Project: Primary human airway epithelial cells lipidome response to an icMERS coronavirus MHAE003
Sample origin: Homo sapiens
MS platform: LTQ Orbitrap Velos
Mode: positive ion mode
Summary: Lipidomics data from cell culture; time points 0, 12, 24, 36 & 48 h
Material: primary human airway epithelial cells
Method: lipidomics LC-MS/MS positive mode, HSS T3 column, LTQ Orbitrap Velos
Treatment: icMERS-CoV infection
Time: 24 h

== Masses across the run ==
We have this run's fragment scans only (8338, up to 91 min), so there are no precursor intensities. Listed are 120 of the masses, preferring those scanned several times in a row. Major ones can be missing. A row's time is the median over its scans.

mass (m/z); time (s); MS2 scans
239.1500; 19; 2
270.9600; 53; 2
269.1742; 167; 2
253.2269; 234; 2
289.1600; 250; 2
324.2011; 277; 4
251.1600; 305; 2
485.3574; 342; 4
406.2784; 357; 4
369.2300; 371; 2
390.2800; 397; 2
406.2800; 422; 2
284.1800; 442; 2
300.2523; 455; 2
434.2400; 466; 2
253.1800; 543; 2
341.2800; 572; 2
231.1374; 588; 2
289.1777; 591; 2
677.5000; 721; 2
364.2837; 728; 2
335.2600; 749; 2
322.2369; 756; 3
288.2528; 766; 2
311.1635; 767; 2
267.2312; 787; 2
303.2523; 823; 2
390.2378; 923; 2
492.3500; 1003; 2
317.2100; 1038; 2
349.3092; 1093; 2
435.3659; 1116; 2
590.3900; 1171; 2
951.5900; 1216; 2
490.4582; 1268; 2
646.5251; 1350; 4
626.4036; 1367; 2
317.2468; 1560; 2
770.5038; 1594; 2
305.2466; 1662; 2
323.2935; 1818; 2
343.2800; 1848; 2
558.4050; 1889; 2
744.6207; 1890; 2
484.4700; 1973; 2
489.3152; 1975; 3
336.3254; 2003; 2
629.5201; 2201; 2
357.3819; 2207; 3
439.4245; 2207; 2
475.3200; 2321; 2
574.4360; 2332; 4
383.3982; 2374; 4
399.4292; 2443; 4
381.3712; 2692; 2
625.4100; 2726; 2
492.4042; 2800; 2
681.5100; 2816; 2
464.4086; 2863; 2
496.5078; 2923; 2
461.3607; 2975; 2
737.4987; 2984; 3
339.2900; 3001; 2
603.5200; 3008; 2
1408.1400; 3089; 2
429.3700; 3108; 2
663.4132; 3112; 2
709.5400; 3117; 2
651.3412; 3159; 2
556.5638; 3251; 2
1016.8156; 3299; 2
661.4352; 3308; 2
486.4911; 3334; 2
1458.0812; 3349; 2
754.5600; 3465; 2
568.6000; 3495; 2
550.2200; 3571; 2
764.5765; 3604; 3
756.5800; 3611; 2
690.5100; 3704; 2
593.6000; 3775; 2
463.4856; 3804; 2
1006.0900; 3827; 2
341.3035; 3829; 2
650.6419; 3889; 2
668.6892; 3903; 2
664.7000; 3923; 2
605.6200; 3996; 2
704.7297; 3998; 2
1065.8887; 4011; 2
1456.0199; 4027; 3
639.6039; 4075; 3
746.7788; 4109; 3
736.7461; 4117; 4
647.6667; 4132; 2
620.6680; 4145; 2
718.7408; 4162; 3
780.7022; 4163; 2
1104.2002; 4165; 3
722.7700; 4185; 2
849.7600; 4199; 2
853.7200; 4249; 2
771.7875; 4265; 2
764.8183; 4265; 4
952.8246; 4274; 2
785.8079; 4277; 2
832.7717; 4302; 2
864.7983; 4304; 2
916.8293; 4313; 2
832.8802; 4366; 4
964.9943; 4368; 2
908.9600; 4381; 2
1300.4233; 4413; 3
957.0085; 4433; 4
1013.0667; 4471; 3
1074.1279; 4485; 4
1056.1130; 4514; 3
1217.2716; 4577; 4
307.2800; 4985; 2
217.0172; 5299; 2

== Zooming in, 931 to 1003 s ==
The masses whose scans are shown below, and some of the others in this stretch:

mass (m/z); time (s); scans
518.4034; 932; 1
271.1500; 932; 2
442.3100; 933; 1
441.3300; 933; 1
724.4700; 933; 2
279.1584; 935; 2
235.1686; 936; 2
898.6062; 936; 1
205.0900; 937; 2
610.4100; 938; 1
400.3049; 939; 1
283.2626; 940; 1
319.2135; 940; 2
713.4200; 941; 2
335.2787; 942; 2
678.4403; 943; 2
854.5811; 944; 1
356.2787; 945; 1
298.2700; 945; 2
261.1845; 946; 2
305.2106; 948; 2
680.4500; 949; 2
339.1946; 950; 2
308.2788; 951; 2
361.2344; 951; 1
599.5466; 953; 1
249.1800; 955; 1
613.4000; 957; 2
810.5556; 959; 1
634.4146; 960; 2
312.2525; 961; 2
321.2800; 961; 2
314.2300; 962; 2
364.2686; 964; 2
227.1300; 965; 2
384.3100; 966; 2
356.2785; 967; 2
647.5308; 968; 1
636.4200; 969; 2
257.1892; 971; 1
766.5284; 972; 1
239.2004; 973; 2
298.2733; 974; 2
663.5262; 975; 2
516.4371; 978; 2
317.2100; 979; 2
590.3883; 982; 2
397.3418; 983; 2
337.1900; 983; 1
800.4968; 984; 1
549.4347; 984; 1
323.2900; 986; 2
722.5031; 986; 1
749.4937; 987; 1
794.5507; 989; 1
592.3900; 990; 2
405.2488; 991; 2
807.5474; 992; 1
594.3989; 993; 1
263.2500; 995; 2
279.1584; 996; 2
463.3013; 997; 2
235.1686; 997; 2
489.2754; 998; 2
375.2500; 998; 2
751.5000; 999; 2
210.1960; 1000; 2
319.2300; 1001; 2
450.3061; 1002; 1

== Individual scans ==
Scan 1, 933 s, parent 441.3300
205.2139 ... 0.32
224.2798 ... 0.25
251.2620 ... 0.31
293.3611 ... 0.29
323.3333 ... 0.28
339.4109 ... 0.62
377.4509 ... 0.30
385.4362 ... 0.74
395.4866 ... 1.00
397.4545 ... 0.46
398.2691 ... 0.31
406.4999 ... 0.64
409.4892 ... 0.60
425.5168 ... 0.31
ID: Best ion formula, uncertain: C24H45N2O5+. Another ion of the same compound would help confirm this. Much of the strong signal is not assigned to this ion.

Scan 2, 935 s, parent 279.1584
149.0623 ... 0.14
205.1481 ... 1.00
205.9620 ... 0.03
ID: Composition C16H23O4+; not identified further. A better scan would help confirm this. Much of the strong signal is not assigned to this ion.

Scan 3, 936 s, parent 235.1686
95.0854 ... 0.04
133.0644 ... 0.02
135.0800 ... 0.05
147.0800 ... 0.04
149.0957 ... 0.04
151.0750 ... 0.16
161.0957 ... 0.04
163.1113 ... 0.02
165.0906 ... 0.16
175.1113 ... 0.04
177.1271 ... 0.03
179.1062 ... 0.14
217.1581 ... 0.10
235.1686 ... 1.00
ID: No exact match. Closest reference: Cashmeran, CC1C(C)(C)C2=C(C(=O)CCC2)C1(C)C ([M+H]+ 207.1743), shifted by +27.9949 (+CO). Likely C15H22O2, observed as [M+H]+. The scaffold is a hypothesis.
Fragment ions:
  95.0854: C7H11+
  133.0644: C9H9O+
  135.0800: C9H11O+
  147.0800: C10H11O+
  149.0957: C10H13O+
  151.0750: C9H11O2+
  161.0957: C11H13O+
  163.1113: C11H15O+
  165.0906: C10H13O2+
  175.1113: C12H15O+
  177.1271: C12H17O+
  179.1062: C11H15O2+
  217.1581: C15H21O+
  235.1686: C15H23O2+ precursor

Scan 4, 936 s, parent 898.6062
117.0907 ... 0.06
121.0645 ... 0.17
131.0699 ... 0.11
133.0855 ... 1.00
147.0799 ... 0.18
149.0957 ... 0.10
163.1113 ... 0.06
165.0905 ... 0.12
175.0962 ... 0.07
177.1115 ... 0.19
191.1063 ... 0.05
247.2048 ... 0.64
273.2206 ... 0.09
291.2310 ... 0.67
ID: [M+NH4]+ of C45H84O16; a weak lead is CCCCCCCCCc1ccc(OCCOCCOCCOCCOCCOCCOCCOCCOCCOCCOCCOCCOCCOCCOCCO)cc1 or something close to it. Estimated probability 0.52.
Fragment ions:
  117.0907: C6H13O2+
  121.0645: C8H9O+
  131.0699: C6H11O3+
  133.0855: C6H13O3+
  147.0799: C10H11O+
  149.0957: C10H13O+
  163.1113: C11H15O+
  165.0905: C10H13O2+
  175.0962: C8H15O4+
  177.1115: C8H17O4+
  191.1063: C12H15O2+
  247.2048: C17H27O+
  273.2206: C19H29O+
  291.2310: C19H31O2+
Ranked candidates for C45H84O16 [M+NH4]+:
  0.25 CCCCCCCCCc1ccc(OCCOCCOCCOCCOCCOCCOCCOCCOCCOCCOCCOCCOCCOCCOCCO)cc1
  0.04 CCCCCC(C)(CC)c1ccc(OCCOCCOCCOCCOCCOCCOCCOCCOCCOCCOCCOCCOCCOCCOCCO)cc1
  0.71 other

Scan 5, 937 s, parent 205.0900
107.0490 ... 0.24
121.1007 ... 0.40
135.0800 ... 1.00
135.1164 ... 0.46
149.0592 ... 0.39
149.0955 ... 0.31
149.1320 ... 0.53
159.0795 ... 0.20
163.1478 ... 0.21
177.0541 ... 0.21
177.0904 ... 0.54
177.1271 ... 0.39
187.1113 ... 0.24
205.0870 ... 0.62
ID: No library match. No confident formula.

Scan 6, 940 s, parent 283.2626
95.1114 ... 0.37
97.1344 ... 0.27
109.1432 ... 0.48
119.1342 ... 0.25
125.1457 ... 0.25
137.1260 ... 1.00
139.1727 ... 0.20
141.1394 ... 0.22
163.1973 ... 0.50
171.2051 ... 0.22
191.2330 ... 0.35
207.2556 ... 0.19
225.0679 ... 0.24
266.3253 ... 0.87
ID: Best ion formula, uncertain: C18H35O2+. Much of the strong signal is not assigned to this ion.

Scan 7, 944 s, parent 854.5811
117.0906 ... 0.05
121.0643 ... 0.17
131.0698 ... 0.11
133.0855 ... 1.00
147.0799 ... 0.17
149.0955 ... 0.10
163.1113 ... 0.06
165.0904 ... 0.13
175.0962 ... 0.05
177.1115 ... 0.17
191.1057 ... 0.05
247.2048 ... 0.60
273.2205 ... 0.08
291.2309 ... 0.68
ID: [M+NH4]+ of C43H80O15; a weak lead is CCCCCCCCCc1ccc(OCCOCCOCCOCCOCCOCCOCCOCCOCCOCCOCCOCCOCCOCCO)cc1 or something close to it. Estimated probability 0.52.
Fragment ions:
  117.0906: C6H13O2+
  121.0643: C8H9O+
  131.0698: C6H11O3+
  133.0855: C6H13O3+
  147.0799: C10H11O+
  149.0955: C10H13O+
  163.1113: C11H15O+
  165.0904: C10H13O2+
  175.0962: C8H15O4+
  177.1115: C8H17O4+
  191.1057: C12H15O2+
  247.2048: C17H27O+
  273.2205: C19H29O+
  291.2309: C19H31O2+
Ranked candidates for C43H80O15 [M+NH4]+:
  0.23 CCCCCCCCCc1ccc(OCCOCCOCCOCCOCCOCCOCCOCCOCCOCCOCCOCCOCCOCCO)cc1
  0.04 CCC(C)CCC(CC)c1ccc(OCCOCCOCCOCCOCCOCCOCCOCCOCCOCCOCCOCCOCCOCCO)cc1
  0.03 CCCCCCC(C)(C)c1ccc(OCCOCCOCCOCCOCCOCCOCCOCCOCCOCCOCCOCCOCCOCCO)cc1
  0.70 other

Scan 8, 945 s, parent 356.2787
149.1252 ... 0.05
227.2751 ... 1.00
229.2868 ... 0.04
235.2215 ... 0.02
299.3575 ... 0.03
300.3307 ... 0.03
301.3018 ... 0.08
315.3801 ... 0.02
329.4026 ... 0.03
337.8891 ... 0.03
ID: Best ion formula, uncertain: C20H38NO4+. A better scan would help confirm this.

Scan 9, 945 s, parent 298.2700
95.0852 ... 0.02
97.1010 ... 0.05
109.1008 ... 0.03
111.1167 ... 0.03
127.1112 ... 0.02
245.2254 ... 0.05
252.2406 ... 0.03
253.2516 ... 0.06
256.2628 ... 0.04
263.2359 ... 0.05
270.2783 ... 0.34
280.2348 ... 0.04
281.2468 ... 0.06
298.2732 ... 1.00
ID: Best ion formula, uncertain: C18H36NO2+. Estimated probability 0.79.
Fragment ions:
  95.0852: C7H11+
  97.1010: C7H13+
  109.1008: C8H13+
  111.1167: C8H15+
  127.1112: C8H15O+
  245.2254: C18H29+
  253.2516: C17H33O+
  256.2628: C16H34NO+
  263.2359: C18H31O+
  270.2783: C17H36NO+
  281.2468: C18H33O2+
  298.2732: C18H36NO2+ precursor

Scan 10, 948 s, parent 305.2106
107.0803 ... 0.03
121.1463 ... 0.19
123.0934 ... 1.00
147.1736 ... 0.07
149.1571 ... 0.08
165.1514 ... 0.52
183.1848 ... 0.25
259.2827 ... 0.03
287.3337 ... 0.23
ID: Composition C19H29O3+; not identified further. A better scan would help confirm this. Much of the strong signal is not assigned to this ion.

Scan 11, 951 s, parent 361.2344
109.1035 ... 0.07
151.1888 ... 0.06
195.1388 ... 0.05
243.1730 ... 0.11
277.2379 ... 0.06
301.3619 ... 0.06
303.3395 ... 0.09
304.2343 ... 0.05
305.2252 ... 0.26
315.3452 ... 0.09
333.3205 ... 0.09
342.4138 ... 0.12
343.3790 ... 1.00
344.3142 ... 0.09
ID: Best ion formula, uncertain: C20H34NaO4+. Another ion of the same compound would help confirm this.

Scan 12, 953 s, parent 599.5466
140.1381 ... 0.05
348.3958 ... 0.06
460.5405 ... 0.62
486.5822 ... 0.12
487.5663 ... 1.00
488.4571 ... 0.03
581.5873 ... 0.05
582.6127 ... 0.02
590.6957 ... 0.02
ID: Composition C35H67N8+; not identified further. A better scan would help confirm this. Much of the strong signal is not assigned to this ion.

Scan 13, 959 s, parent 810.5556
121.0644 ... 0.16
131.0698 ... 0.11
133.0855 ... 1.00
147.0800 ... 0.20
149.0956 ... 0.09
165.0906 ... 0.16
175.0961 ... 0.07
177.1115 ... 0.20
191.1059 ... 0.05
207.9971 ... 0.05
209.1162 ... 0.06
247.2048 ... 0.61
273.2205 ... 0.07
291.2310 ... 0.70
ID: [M+NH4]+ of C41H76O14; a weak lead is CCCCCCCCCc1ccc(OCCOCCOCCOCCOCCOCCOCCOCCOCCOCCOCCOCCOCCO)cc1 or something close to it. Estimated probability 0.53.
Fragment ions:
  121.0644: C8H9O+
  131.0698: C6H11O3+
  133.0855: C6H13O3+
  147.0800: C10H11O+
  149.0956: C10H13O+
  165.0906: C10H13O2+
  175.0961: C8H15O4+
  177.1115: C8H17O4+
  191.1059: C12H15O2+
  209.1162: C12H17O3+
  247.2048: C17H27O+
  273.2205: C19H29O+
  291.2310: C19H31O2+
Ranked candidates for C41H76O14 [M+NH4]+:
  0.38 CCCCCCCCCc1ccc(OCCOCCOCCOCCOCCOCCOCCOCCOCCOCCOCCOCCOCCO)cc1
  0.06 CCC(C)CCC(CC)c1ccc(OCCOCCOCCOCCOCCOCCOCCOCCOCCOCCOCCOCCOCCO)cc1
  0.05 CCCCCCC(C)(C)c1ccc(OCCOCCOCCOCCOCCOCCOCCOCCOCCOCCOCCOCCOCCO)cc1
  0.04 CCCCCC(C)(CC)c1ccc(OCCOCCOCCOCCOCCOCCOCCOCCOCCOCCOCCOCCOCCO)cc1
  0.47 other

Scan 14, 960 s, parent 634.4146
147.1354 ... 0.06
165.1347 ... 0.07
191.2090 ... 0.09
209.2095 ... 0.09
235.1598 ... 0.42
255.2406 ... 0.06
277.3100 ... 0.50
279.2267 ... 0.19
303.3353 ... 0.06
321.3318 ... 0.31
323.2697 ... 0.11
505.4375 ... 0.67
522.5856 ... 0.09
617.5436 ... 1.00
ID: Composition C32H60NO11+; not identified further. A better scan would help confirm this. Much of the strong signal is not assigned to this ion.

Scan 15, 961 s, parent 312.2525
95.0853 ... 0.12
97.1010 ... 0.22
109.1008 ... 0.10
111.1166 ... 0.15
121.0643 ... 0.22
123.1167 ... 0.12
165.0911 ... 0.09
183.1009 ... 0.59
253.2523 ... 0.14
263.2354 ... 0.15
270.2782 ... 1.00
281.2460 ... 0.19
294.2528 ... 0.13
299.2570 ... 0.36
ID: Best ion formula, uncertain: C18H34NO3+. A better scan would help confirm this.

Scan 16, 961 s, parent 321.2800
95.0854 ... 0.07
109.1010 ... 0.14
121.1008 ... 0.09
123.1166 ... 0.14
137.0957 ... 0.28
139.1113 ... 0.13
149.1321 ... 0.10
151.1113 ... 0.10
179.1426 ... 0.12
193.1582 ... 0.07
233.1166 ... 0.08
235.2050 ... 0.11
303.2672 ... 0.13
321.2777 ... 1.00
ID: Likely formula C21H36O2 ([M+H]+, ion C21H37O2+). Estimated probability 0.76.
Fragment ions:
  95.0854: C7H11+
  109.1010: C8H13+
  121.1008: C9H13+
  123.1166: C9H15+
  137.0957: C9H13O+
  139.1113: C9H15O+
  149.1321: C11H17+
  151.1113: C10H15O+
  179.1426: C12H19O+
  193.1582: C13H21O+
  235.2050: C16H27O+
  303.2672: C21H35O+
  321.2777: C21H37O2+ precursor

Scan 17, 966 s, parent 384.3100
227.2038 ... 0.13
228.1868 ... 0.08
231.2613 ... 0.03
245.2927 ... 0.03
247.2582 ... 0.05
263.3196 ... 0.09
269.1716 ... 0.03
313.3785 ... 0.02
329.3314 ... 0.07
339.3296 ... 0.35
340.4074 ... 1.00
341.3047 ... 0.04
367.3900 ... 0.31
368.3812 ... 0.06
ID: Best ion formula, uncertain: C22H42NO4+. A better scan would help confirm this. Much of the strong signal is not assigned to this ion.

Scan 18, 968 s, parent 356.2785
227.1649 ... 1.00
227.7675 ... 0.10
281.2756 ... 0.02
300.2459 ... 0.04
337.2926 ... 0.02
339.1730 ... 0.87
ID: Best ion formula, uncertain: C20H38NO4+. Estimated probability 0.74.
Fragment ions:
  227.1649: C13H23O3+

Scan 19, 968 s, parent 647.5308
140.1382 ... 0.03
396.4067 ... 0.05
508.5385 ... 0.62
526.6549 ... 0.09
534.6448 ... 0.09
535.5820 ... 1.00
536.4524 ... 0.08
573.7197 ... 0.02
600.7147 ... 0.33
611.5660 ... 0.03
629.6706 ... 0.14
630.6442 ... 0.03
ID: Likely inorganic or metal-containing ion. A better scan would help confirm this. Estimated probability 0.78.

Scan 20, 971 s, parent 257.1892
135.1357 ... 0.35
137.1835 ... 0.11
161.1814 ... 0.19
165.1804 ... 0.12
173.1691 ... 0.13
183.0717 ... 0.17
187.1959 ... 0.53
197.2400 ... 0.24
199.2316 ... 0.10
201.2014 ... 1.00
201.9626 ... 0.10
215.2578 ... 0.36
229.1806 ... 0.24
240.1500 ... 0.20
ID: Composition C18H25O+; not identified further. A better scan would help confirm this. Much of the strong signal is not assigned to this ion.

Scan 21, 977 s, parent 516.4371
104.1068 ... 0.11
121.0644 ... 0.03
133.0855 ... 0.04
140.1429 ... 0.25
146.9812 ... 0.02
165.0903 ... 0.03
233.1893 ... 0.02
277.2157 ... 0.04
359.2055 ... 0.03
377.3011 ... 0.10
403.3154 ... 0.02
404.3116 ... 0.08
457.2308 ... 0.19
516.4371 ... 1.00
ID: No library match. No confident formula. Low-mass fragments fit 140.1429 C9H18N+, 104.1068 C5H14NO+.

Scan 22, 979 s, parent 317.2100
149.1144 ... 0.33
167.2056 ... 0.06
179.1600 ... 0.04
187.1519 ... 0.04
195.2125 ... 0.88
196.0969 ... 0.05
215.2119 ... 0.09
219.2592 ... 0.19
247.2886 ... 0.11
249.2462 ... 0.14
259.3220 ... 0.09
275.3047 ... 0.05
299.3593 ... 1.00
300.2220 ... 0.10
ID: Composition C20H29O3+; not identified further. A better scan would help confirm this. Much of the strong signal is not assigned to this ion.

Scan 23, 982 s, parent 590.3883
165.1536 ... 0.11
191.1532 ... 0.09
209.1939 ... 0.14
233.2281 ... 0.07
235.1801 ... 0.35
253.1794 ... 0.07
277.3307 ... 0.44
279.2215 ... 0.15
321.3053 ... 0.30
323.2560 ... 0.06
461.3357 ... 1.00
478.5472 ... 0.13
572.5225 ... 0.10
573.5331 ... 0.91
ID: Composition C30H56NO10+; not identified further. A better scan would help confirm this.

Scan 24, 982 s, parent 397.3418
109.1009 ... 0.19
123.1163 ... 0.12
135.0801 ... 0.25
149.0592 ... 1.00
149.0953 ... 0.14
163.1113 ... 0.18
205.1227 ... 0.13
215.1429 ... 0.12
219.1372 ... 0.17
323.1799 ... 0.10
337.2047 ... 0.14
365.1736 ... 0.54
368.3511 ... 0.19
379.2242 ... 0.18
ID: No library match. No confident formula. Low-mass fragments fit 123.1163 C9H15+, 109.1009 C8H13+.

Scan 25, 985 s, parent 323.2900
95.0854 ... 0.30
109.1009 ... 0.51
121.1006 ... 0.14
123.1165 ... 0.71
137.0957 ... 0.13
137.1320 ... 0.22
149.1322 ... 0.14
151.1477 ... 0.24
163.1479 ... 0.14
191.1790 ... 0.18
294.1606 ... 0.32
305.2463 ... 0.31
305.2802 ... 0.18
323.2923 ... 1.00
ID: Best ion formula, uncertain: C21H39O2+. Estimated probability 0.79.
Fragment ions:
  95.0854: C7H11+
  109.1009: C8H13+
  121.1006: C9H13+
  123.1165: C9H15+
  137.0957: C9H13O+
  137.1320: C10H17+
  149.1322: C11H17+
  151.1477: C11H19+
  163.1479: C12H19+
  191.1790: C14H23+
  323.2923: C21H39O2+ precursor

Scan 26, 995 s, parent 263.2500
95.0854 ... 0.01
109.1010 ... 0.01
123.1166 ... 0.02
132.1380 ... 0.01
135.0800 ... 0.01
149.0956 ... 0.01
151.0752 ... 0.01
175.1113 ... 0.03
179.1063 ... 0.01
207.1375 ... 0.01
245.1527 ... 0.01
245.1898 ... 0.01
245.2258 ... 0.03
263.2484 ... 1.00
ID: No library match. No confident formula. Low-mass fragments fit 95.0854 C7H11+.

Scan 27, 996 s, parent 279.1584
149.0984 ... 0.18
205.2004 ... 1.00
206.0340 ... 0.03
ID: Composition C16H23O4+; not identified further. A better scan would help confirm this. Much of the strong signal is not assigned to this ion.

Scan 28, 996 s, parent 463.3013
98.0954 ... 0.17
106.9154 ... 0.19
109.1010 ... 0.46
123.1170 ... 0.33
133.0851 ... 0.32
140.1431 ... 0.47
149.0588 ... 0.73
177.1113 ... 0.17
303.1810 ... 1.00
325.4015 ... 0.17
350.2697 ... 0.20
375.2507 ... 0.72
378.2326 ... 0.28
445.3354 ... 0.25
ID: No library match. No confident formula. Low-mass fragments fit 140.1431 C9H18N+, 123.1170 C9H15+, 109.1010 C8H13+, 98.0954 C6H12N+.

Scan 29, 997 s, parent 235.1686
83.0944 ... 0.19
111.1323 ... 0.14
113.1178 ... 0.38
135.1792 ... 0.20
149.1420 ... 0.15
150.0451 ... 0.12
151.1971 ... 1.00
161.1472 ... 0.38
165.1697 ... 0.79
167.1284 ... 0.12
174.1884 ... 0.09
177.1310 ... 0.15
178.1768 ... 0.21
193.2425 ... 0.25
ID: Composition C15H23O2+; not identified further. A better scan would help confirm this. Much of the strong signal is not assigned to this ion.

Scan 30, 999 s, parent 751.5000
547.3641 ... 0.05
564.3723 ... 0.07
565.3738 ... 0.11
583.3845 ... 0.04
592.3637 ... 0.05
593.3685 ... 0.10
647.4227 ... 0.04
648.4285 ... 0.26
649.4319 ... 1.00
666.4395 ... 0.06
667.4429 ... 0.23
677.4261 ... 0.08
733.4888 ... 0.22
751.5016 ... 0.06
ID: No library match. Formula candidates: C41H72N2O8P+ 0.30; C48H67N2O5+ 0.16. Precursor loses H2O to 733.4888.

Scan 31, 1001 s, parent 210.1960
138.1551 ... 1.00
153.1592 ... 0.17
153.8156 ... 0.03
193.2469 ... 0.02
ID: Composition C12H24N3+; not identified further. A better scan would help confirm this. Much of the strong signal is not assigned to this ion.

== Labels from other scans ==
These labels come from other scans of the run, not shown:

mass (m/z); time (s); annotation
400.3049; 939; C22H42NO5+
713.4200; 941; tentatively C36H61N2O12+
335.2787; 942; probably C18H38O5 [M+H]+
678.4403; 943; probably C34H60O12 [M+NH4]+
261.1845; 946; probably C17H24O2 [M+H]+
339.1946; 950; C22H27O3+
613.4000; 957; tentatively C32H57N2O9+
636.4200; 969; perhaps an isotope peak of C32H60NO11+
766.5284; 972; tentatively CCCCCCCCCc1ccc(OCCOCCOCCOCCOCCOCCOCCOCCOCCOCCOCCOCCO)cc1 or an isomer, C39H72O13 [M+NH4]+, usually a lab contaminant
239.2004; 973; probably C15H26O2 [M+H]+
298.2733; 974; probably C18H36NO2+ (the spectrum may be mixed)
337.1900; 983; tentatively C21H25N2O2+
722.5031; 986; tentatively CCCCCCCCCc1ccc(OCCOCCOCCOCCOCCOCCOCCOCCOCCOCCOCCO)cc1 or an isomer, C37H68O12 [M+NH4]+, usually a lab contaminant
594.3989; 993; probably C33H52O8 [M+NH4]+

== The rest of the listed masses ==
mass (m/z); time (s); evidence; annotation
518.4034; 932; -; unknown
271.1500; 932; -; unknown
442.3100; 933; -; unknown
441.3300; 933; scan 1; tentatively C24H45N2O5+ (the spectrum may be mixed)
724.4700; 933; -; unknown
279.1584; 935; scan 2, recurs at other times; probably C16H23O4+ (the spectrum may be mixed) (perhaps background, or a peak's tail)
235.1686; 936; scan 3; probably C15H22O2 [M+H]+
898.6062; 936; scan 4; tentatively CCCCCCCCCc1ccc(OCCOCCOCCOCCOCCOCCOCCOCCOCCOCCOCCOCCOCCOCCOCCO)cc1 or an isomer, C45H84O16 [M+NH4]+, usually a lab contaminant
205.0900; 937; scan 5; unknown
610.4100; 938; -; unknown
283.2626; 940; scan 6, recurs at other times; tentatively C18H35O2+ (the spectrum may be mixed) (perhaps background, or a peak's tail)
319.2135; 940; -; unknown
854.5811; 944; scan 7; tentatively CCCCCCCCCc1ccc(OCCOCCOCCOCCOCCOCCOCCOCCOCCOCCOCCOCCOCCOCCO)cc1 or an isomer, C43H80O15 [M+NH4]+, usually a lab contaminant
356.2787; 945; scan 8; tentatively C20H38NO4+
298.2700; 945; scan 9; tentatively C18H36NO2+
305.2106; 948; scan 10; probably C19H29O3+ (the spectrum may be mixed)
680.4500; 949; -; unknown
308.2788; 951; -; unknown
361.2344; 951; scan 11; tentatively C20H34NaO4+
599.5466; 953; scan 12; probably C35H67N8+ (the spectrum may be mixed)
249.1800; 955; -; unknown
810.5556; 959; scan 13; tentatively CCCCCCCCCc1ccc(OCCOCCOCCOCCOCCOCCOCCOCCOCCOCCOCCOCCOCCO)cc1 or an isomer, C41H76O14 [M+NH4]+, usually a lab contaminant
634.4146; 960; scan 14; probably C32H60NO11+ (the spectrum may be mixed)
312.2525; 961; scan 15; tentatively C18H34NO3+
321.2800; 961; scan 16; probably C21H36O2 [M+H]+
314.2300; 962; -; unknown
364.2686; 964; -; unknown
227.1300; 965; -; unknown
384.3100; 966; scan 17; tentatively C22H42NO4+ (the spectrum may be mixed)
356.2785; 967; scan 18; tentatively C20H38NO4+
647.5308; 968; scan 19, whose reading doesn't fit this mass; unknown
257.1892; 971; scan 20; probably C18H25O+ (the spectrum may be mixed)
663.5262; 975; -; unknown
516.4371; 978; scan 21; unknown
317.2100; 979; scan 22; probably C20H29O3+ (the spectrum may be mixed)
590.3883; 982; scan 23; probably C30H56NO10+
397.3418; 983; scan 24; unknown
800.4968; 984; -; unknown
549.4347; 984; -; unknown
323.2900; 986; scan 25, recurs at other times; tentatively C21H39O2+ (perhaps background, or a peak's tail)
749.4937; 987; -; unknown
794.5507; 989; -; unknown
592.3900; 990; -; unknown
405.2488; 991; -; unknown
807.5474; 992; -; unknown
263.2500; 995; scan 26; unknown
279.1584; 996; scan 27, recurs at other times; probably C16H23O4+ (the spectrum may be mixed) (perhaps background, or a peak's tail)
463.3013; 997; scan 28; unknown
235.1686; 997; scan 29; probably C15H23O2+ (the spectrum may be mixed)
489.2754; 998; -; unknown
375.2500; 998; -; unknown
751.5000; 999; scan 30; unknown
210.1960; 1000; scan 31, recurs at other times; probably C12H24N3+ (the spectrum may be mixed) (perhaps background, or a peak's tail)
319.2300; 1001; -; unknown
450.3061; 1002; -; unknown